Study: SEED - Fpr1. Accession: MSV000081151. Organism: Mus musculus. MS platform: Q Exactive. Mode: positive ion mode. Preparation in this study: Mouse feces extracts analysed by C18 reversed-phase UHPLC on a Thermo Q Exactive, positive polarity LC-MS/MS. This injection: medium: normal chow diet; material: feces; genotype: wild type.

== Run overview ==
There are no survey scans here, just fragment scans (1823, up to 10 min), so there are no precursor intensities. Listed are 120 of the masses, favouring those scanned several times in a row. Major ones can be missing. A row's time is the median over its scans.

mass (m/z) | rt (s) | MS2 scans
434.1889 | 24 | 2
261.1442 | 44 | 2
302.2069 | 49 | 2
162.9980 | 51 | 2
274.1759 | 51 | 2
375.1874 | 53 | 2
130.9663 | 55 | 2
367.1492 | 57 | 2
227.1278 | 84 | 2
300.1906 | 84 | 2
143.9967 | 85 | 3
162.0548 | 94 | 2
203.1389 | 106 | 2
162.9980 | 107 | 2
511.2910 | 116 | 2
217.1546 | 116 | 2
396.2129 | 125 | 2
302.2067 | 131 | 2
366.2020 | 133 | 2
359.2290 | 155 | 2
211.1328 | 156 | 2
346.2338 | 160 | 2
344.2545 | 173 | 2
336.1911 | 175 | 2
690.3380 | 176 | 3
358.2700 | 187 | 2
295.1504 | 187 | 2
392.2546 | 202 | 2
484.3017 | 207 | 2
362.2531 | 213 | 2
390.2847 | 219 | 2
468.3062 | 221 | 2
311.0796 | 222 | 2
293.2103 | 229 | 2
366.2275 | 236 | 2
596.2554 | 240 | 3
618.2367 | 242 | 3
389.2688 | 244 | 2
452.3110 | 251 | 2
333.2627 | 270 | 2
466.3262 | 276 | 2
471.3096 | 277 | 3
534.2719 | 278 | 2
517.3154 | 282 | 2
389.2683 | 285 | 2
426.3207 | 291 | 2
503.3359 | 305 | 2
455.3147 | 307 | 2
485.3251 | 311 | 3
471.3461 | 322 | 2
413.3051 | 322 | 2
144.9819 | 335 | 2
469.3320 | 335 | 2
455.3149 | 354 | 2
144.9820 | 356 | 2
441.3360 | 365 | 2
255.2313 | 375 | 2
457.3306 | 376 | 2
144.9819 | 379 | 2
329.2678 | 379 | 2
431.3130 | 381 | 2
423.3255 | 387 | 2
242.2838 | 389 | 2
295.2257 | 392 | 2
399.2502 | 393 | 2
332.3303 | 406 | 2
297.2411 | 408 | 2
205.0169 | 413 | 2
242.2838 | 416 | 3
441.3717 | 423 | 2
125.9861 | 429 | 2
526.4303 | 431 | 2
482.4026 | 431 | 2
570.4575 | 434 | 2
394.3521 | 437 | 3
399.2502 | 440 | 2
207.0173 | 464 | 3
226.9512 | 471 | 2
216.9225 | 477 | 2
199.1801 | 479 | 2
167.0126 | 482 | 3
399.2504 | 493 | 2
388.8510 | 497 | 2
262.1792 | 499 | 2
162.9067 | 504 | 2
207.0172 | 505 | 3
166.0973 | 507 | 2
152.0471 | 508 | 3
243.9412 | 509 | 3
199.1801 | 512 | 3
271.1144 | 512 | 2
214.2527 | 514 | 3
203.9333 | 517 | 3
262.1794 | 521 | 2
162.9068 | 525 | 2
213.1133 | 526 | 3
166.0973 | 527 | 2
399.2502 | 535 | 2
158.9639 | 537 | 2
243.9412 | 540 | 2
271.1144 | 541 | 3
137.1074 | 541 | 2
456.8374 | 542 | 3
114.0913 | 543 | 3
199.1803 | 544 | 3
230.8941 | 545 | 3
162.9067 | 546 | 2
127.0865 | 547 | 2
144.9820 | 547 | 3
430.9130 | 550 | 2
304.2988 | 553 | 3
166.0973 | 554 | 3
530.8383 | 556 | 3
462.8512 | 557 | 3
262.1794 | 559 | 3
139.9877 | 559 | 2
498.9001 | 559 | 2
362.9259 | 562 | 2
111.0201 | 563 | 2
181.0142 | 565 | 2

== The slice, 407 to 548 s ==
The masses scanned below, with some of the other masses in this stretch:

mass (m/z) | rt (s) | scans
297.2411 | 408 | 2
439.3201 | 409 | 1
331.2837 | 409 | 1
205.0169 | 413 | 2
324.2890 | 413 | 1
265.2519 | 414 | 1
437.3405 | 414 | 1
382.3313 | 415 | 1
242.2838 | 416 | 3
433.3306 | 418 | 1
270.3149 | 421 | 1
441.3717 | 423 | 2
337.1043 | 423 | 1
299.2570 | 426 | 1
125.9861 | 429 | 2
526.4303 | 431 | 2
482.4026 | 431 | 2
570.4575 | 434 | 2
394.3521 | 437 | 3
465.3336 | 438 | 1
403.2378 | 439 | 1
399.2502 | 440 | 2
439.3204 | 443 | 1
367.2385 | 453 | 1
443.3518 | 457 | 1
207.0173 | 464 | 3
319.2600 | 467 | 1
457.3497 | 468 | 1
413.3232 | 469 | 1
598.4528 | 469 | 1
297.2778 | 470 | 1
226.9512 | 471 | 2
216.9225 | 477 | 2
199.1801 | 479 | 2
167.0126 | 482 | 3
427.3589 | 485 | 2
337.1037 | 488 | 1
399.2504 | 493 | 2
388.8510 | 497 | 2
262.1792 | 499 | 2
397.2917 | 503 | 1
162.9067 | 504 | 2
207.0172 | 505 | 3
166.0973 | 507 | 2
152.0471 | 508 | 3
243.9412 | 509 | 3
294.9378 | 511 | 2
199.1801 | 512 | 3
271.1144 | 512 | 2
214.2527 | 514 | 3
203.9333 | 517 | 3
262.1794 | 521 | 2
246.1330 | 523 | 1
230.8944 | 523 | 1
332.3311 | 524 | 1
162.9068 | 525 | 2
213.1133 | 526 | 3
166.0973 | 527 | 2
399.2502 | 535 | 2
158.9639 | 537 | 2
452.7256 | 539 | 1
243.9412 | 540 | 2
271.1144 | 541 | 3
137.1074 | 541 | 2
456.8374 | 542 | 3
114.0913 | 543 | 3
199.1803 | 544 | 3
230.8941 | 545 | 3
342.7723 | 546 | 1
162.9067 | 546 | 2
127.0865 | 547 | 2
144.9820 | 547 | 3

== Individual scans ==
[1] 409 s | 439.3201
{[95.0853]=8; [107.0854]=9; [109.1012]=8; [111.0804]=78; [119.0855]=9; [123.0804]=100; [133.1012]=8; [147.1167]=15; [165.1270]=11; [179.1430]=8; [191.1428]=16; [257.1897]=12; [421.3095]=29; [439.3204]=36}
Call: The ion is C29H43O3+.
Annotated peaks: 439.3204 C29H43O3+ precursor; 421.3095 C29H41O2+; 257.1897 C18H25O+; 191.1428 C13H19O+; 179.1430 C12H19O+; 165.1270 C11H17O+; 147.1167 C11H15+; 133.1012 C10H13+; 123.0804 C8H11O+; 119.0855 C9H11+; 111.0804 C7H11O+; 109.1012 C8H13+; 107.0854 C8H11+; 95.0853 C7H11+

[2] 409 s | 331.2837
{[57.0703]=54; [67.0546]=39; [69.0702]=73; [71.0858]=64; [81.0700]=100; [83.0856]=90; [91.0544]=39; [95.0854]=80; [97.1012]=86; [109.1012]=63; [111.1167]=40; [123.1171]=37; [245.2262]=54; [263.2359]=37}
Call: C19H39O4+; most likely C19H38O4 as [M+H]+. No structure assigned.
Chance of each structure for C19H38O4 [M+H]+: methyl 9,18-dihydroxyoctadecanoate, COC(=O)CCCCCCCC(O)CCCCCCCCCO, p=0.18; methyl 10,18-dihydroxyoctadecanoate, COC(=O)CCCCCCCCC(O)CCCCCCCCO, p=0.16; methyl 9,10-dihydroxyoctadecanoate, CCCCCCCCC(O)C(O)CCCCCCCC(=O)OC, p=0.04; other, p=0.62
Annotated peaks: 263.2359 C18H31O+; 245.2262 C18H29+; 123.1171 C9H15+; 111.1167 C8H15+; 109.1012 C8H13+; 97.1012 C7H13+; 95.0854 C7H11+; 91.0544 C7H7+; 83.0856 C6H11+; 81.0700 C6H9+; 71.0858 C5H11+; 69.0702 C5H9+; 67.0546 C5H7+; 57.0703 C4H9+

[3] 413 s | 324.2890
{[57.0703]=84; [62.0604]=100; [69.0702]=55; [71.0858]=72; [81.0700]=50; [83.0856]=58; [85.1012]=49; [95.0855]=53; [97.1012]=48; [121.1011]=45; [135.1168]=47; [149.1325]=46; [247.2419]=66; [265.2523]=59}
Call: NAE 18:2, C20H37NO2, [M+H]+; N-acylethanolamine by its class-specific fragments.
Annotated peaks: 265.2523 C18H33O+; 247.2419 C18H31+; 149.1325 C11H17+; 135.1168 C10H15+; 121.1011 C9H13+; 97.1012 C7H13+; 95.0855 C7H11+; 85.1012 C6H13+; 83.0856 C6H11+; 81.0700 C6H9+; 71.0858 C5H11+; 69.0702 C5H9+; 62.0604 C2H8NO+; 57.0703 C4H9+

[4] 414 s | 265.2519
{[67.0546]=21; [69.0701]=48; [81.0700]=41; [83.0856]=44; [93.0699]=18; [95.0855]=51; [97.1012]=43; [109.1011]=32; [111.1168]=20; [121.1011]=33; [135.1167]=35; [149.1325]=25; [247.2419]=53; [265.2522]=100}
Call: The ion is C18H33O+.
Annotated peaks: 265.2522 C18H33O+ precursor; 247.2419 C18H31+; 149.1325 C11H17+; 135.1167 C10H15+; 121.1011 C9H13+; 111.1168 C8H15+; 109.1011 C8H13+; 97.1012 C7H13+; 95.0855 C7H11+; 93.0699 C7H9+; 83.0856 C6H11+; 81.0700 C6H9+; 69.0701 C5H9+; 67.0546 C5H7+

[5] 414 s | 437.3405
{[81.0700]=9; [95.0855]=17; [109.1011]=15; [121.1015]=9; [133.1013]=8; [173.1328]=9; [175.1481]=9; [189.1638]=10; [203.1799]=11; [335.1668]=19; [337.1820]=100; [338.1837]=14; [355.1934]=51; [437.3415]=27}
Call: The ion is C30H45O2+. Much of the strong signal is not assigned to this ion.

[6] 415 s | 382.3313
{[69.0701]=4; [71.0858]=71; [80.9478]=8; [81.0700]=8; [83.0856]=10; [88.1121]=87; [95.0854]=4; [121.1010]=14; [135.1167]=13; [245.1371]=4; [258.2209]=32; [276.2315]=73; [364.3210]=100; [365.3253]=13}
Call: C23H44NO3+; most likely C23H43NO3 as [M+H]+. No structure assigned.
Annotated peaks: 364.3210 C23H42NO2+; 135.1167 C10H15+; 121.1010 C9H13+; 95.0854 C7H11+; 88.1121 C5H14N+; 83.0856 C6H11+; 81.0700 C6H9+; 71.0858 C5H11+

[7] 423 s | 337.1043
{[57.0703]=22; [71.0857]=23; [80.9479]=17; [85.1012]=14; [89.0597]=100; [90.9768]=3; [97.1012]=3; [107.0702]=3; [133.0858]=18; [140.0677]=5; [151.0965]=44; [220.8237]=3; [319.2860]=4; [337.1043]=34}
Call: Best ion formula, uncertain: C18H18NaO5+. The call may need more than this one scan.
Annotated peaks: 337.1043 C18H18NaO5+ precursor; 85.1012 C6H13+; 71.0857 C5H11+; 57.0703 C4H9+

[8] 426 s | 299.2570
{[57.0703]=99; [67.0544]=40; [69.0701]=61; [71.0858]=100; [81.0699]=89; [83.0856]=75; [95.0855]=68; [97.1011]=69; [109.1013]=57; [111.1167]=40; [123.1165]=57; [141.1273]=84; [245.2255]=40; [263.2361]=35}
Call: C18H35O3+; most likely C18H34O3 as [M+H]+. No structure assigned.
Annotated peaks: 263.2361 C18H31O+; 245.2255 C18H29+; 141.1273 C9H17O+; 123.1165 C9H15+; 111.1167 C8H15+; 109.1013 C8H13+; 97.1011 C7H13+; 95.0855 C7H11+; 83.0856 C6H11+; 81.0699 C6H9+; 71.0858 C5H11+; 69.0701 C5H9+; 67.0544 C5H7+; 57.0703 C4H9+

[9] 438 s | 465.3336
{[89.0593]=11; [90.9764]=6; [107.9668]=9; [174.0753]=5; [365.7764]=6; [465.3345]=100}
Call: Best ion formula, uncertain: C29H46NaO3+. This ion alone may not settle the call.

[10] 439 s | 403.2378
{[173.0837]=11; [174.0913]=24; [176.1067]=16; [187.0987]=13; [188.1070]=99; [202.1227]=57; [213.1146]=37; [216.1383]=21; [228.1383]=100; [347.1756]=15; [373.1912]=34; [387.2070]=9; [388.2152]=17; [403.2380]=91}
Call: Best ion formula, uncertain: C26H31N2O2+.
Annotated peaks: 403.2380 C26H31N2O2+ precursor; 388.2152 C25H28N2O2+•; 387.2070 C25H27N2O2+; 373.1912 C24H25N2O2+; 347.1756 C22H23N2O2+; 228.1383 C15H18NO+; 216.1383 C14H18NO+; 213.1146 C14H15NO+•; 202.1227 C13H16NO+; 188.1070 C12H14NO+; 187.0987 C12H13NO+•; 176.1067 C11H14NO+; 174.0913 C11H12NO+; 173.0837 C11H11NO+•

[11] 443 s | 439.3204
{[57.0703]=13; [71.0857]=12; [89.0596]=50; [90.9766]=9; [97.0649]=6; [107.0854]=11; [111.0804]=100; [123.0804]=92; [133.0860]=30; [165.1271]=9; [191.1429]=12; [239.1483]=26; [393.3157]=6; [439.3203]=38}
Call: Fragments with one fitting formula: 133.0860 C6H13O3+, 111.0804 C7H11O+, 107.0854 C8H11+, 97.0649 C6H9O+, 89.0596 C4H9O2+, 71.0857 C5H11+, 57.0703 C4H9+. Commonly read as 133.0860 (polyethylene glycol unit), 89.0596 (polyethylene glycol unit), though other structures fit.

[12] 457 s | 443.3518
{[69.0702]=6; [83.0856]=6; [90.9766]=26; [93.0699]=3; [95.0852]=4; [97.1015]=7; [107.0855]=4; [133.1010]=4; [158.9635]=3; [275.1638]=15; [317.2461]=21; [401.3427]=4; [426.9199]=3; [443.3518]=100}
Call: The ion is C29H47O3+.
Annotated peaks: 443.3518 C29H47O3+ precursor; 401.3427 C27H45O2+; 317.2461 C21H33O2+; 275.1638 C17H23O3+; 133.1010 C10H13+; 107.0855 C8H11+; 97.1015 C7H13+; 95.0852 C7H11+; 93.0699 C7H9+; 83.0856 C6H11+; 69.0702 C5H9+

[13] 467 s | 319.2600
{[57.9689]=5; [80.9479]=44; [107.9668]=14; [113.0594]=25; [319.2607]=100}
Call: The ion is C19H36NaO2+. This ion alone may not settle the call.

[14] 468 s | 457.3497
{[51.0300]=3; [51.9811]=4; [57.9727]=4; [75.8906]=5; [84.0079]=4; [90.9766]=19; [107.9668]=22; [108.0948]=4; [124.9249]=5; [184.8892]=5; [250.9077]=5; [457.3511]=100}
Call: The ion is C24H50NaO6+. This ion alone may not settle the call.

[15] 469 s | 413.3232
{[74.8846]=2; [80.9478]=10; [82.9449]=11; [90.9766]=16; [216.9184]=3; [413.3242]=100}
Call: The ion is C22H46NaO5+. This ion alone may not settle the call.

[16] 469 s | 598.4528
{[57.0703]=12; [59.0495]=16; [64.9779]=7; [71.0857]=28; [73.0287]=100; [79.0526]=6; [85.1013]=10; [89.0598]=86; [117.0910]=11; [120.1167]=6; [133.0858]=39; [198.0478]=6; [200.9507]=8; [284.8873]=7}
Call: Best ion formula, uncertain: C30H64NO10+.
Chance of each structure for C30H60O10 [M+NH4]+: CCCCCCCCCCCCCC(=O)OCCOCCOCCOCCOCCOCCOCCOCCO, p=0.16; CCCCCCCCCCCCOCCOCCOCCOCCOCCOCCOCCOCCOC(C)=O, p=0.03; other, p=0.81
Annotated peaks: 133.0858 C6H13O3+; 117.0910 C6H13O2+; 89.0598 C4H9O2+; 85.1013 C6H13+; 73.0287 C3H5O2+; 71.0857 C5H11+; 59.0495 C3H7O+; 57.0703 C4H9+

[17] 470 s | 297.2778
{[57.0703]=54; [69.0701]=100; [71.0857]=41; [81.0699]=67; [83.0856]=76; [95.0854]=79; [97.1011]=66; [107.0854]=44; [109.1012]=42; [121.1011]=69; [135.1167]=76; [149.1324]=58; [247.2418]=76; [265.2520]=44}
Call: Tentatively the lipid FA 18:1 methyl ester (C19H36O2, [M+H]+).
Annotated peaks: 265.2520 C18H33O+; 247.2418 C18H31+; 149.1324 C11H17+; 135.1167 C10H15+; 121.1011 C9H13+; 109.1012 C8H13+; 107.0854 C8H11+; 97.1011 C7H13+; 95.0854 C7H11+; 83.0856 C6H11+; 81.0699 C6H9+; 71.0857 C5H11+; 69.0701 C5H9+; 57.0703 C4H9+

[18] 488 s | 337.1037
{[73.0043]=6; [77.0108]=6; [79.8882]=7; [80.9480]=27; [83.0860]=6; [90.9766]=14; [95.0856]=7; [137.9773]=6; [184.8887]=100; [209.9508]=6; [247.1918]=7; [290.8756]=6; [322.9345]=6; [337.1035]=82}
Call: Fragments with one fitting formula: 95.0856 C7H11+, 83.0860 C6H11+.

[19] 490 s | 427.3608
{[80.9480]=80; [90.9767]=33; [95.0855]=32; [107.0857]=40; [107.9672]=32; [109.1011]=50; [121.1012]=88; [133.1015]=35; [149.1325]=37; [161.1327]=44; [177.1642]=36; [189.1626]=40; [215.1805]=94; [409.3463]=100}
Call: Fragments with one fitting formula: 161.1327 C12H17+, 149.1325 C11H17+, 133.1015 C10H13+, 121.1012 C9H13+, 109.1011 C8H13+, 107.0857 C8H11+, 95.0855 C7H11+.

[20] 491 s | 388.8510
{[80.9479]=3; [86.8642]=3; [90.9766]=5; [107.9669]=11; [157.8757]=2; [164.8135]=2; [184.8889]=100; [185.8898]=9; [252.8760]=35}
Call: Reads as inorganic or metal-containing ion.

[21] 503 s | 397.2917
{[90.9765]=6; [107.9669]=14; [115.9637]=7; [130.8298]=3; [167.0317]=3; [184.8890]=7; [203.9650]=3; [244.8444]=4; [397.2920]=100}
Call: Best ion formula, uncertain: C21H42NaO5+. This ion alone may not settle the call.

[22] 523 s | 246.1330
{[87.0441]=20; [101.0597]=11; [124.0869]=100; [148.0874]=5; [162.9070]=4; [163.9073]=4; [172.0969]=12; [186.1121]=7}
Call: C11H20NO5+; most likely C11H19NO5 as [M+H]+. No structure assigned.

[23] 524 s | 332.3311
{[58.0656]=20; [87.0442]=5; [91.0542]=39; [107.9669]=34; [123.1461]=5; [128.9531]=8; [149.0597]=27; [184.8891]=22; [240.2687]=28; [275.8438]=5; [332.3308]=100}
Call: [M]+ of C23H42N: Benzyl-dimethyl-tetradecylammonium, CCCCCCCCCCCCCC[N+](C)(C)Cc1ccccc1, or an isomer much like it.

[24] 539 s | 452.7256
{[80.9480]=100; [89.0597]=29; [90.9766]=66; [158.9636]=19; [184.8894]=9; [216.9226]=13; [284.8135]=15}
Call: Reads as inorganic or metal-containing ion.

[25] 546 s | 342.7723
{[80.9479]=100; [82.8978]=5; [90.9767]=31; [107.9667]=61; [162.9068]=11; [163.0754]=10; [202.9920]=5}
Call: Reads as inorganic or metal-containing ion.

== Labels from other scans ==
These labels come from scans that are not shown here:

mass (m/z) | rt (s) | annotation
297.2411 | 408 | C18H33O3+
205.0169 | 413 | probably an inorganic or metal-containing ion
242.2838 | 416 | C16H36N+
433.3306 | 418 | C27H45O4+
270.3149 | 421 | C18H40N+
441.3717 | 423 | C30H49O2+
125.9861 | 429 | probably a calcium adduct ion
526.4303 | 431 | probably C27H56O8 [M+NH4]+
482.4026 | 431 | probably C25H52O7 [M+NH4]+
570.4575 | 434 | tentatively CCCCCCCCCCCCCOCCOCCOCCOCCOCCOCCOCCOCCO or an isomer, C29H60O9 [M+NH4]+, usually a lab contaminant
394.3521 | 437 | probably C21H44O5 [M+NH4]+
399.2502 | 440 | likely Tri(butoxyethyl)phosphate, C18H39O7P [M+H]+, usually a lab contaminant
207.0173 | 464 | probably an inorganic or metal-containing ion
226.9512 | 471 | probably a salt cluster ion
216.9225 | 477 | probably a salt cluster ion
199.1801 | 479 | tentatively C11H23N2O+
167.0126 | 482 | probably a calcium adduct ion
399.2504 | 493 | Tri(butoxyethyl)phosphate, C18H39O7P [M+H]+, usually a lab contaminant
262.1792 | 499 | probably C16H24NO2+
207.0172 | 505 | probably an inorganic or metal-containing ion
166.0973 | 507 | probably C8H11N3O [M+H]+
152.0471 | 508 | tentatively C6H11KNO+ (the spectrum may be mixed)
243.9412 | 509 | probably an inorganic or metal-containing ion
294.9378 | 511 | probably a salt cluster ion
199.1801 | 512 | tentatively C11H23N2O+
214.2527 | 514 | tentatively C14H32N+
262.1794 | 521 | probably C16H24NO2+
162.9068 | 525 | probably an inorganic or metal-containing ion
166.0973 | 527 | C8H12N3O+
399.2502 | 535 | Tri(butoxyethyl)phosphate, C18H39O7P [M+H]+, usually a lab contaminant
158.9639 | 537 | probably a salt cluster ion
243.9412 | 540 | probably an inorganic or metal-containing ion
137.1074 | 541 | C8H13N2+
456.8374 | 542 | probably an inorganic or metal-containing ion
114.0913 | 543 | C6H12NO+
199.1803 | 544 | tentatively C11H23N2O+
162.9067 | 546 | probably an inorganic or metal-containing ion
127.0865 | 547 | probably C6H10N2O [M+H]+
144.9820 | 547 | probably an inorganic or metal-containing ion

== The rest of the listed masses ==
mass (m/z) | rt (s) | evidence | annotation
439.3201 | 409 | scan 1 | C29H43O3+
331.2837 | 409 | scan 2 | probably C19H38O4 [M+H]+
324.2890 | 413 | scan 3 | NAE 18:2, C20H37NO2 [M+H]+
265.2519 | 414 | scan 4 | C18H33O+
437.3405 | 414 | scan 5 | probably C30H45O2+ (the spectrum may be mixed)
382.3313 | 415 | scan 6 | probably C23H43NO3 [M+H]+
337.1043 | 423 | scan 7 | tentatively C18H18NaO5+
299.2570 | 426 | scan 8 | probably C18H34O3 [M+H]+
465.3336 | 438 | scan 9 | tentatively C29H46NaO3+
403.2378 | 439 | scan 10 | tentatively C26H31N2O2+
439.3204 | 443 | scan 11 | no label
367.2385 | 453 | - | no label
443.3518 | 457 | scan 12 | C29H47O3+
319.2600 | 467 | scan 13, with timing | probably [M+Na]+ of the molecule that gives 297.2778 (tentatively FA 18:1 methyl ester)
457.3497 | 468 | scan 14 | probably C24H50NaO6+
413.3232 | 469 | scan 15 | probably C22H46NaO5+
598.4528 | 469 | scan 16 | tentatively C30H64NO10+
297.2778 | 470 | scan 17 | tentatively FA 18:1 methyl ester, C19H36O2 [M+H]+
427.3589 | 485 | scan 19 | no label
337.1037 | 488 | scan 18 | no label
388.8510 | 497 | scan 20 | probably an inorganic or metal-containing ion
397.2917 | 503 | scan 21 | tentatively C21H42NaO5+
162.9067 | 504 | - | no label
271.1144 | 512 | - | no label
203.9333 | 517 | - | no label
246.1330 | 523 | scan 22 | probably C11H19NO5 [M+H]+
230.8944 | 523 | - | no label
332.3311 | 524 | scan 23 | likely Benzyl-dimethyl-tetradecylammonium or an isomer, C23H42N [M]+, usually a lab contaminant
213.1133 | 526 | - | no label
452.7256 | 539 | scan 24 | probably an inorganic or metal-containing ion
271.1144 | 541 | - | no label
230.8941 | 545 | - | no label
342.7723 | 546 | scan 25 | probably an inorganic or metal-containing ion

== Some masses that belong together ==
- At 470 s, 2 masses probably come from one molecule, tentatively FA 18:1 methyl ester (C19H36O2): 297.2778 [M+H]+ and 319.2600 [M+Na]+.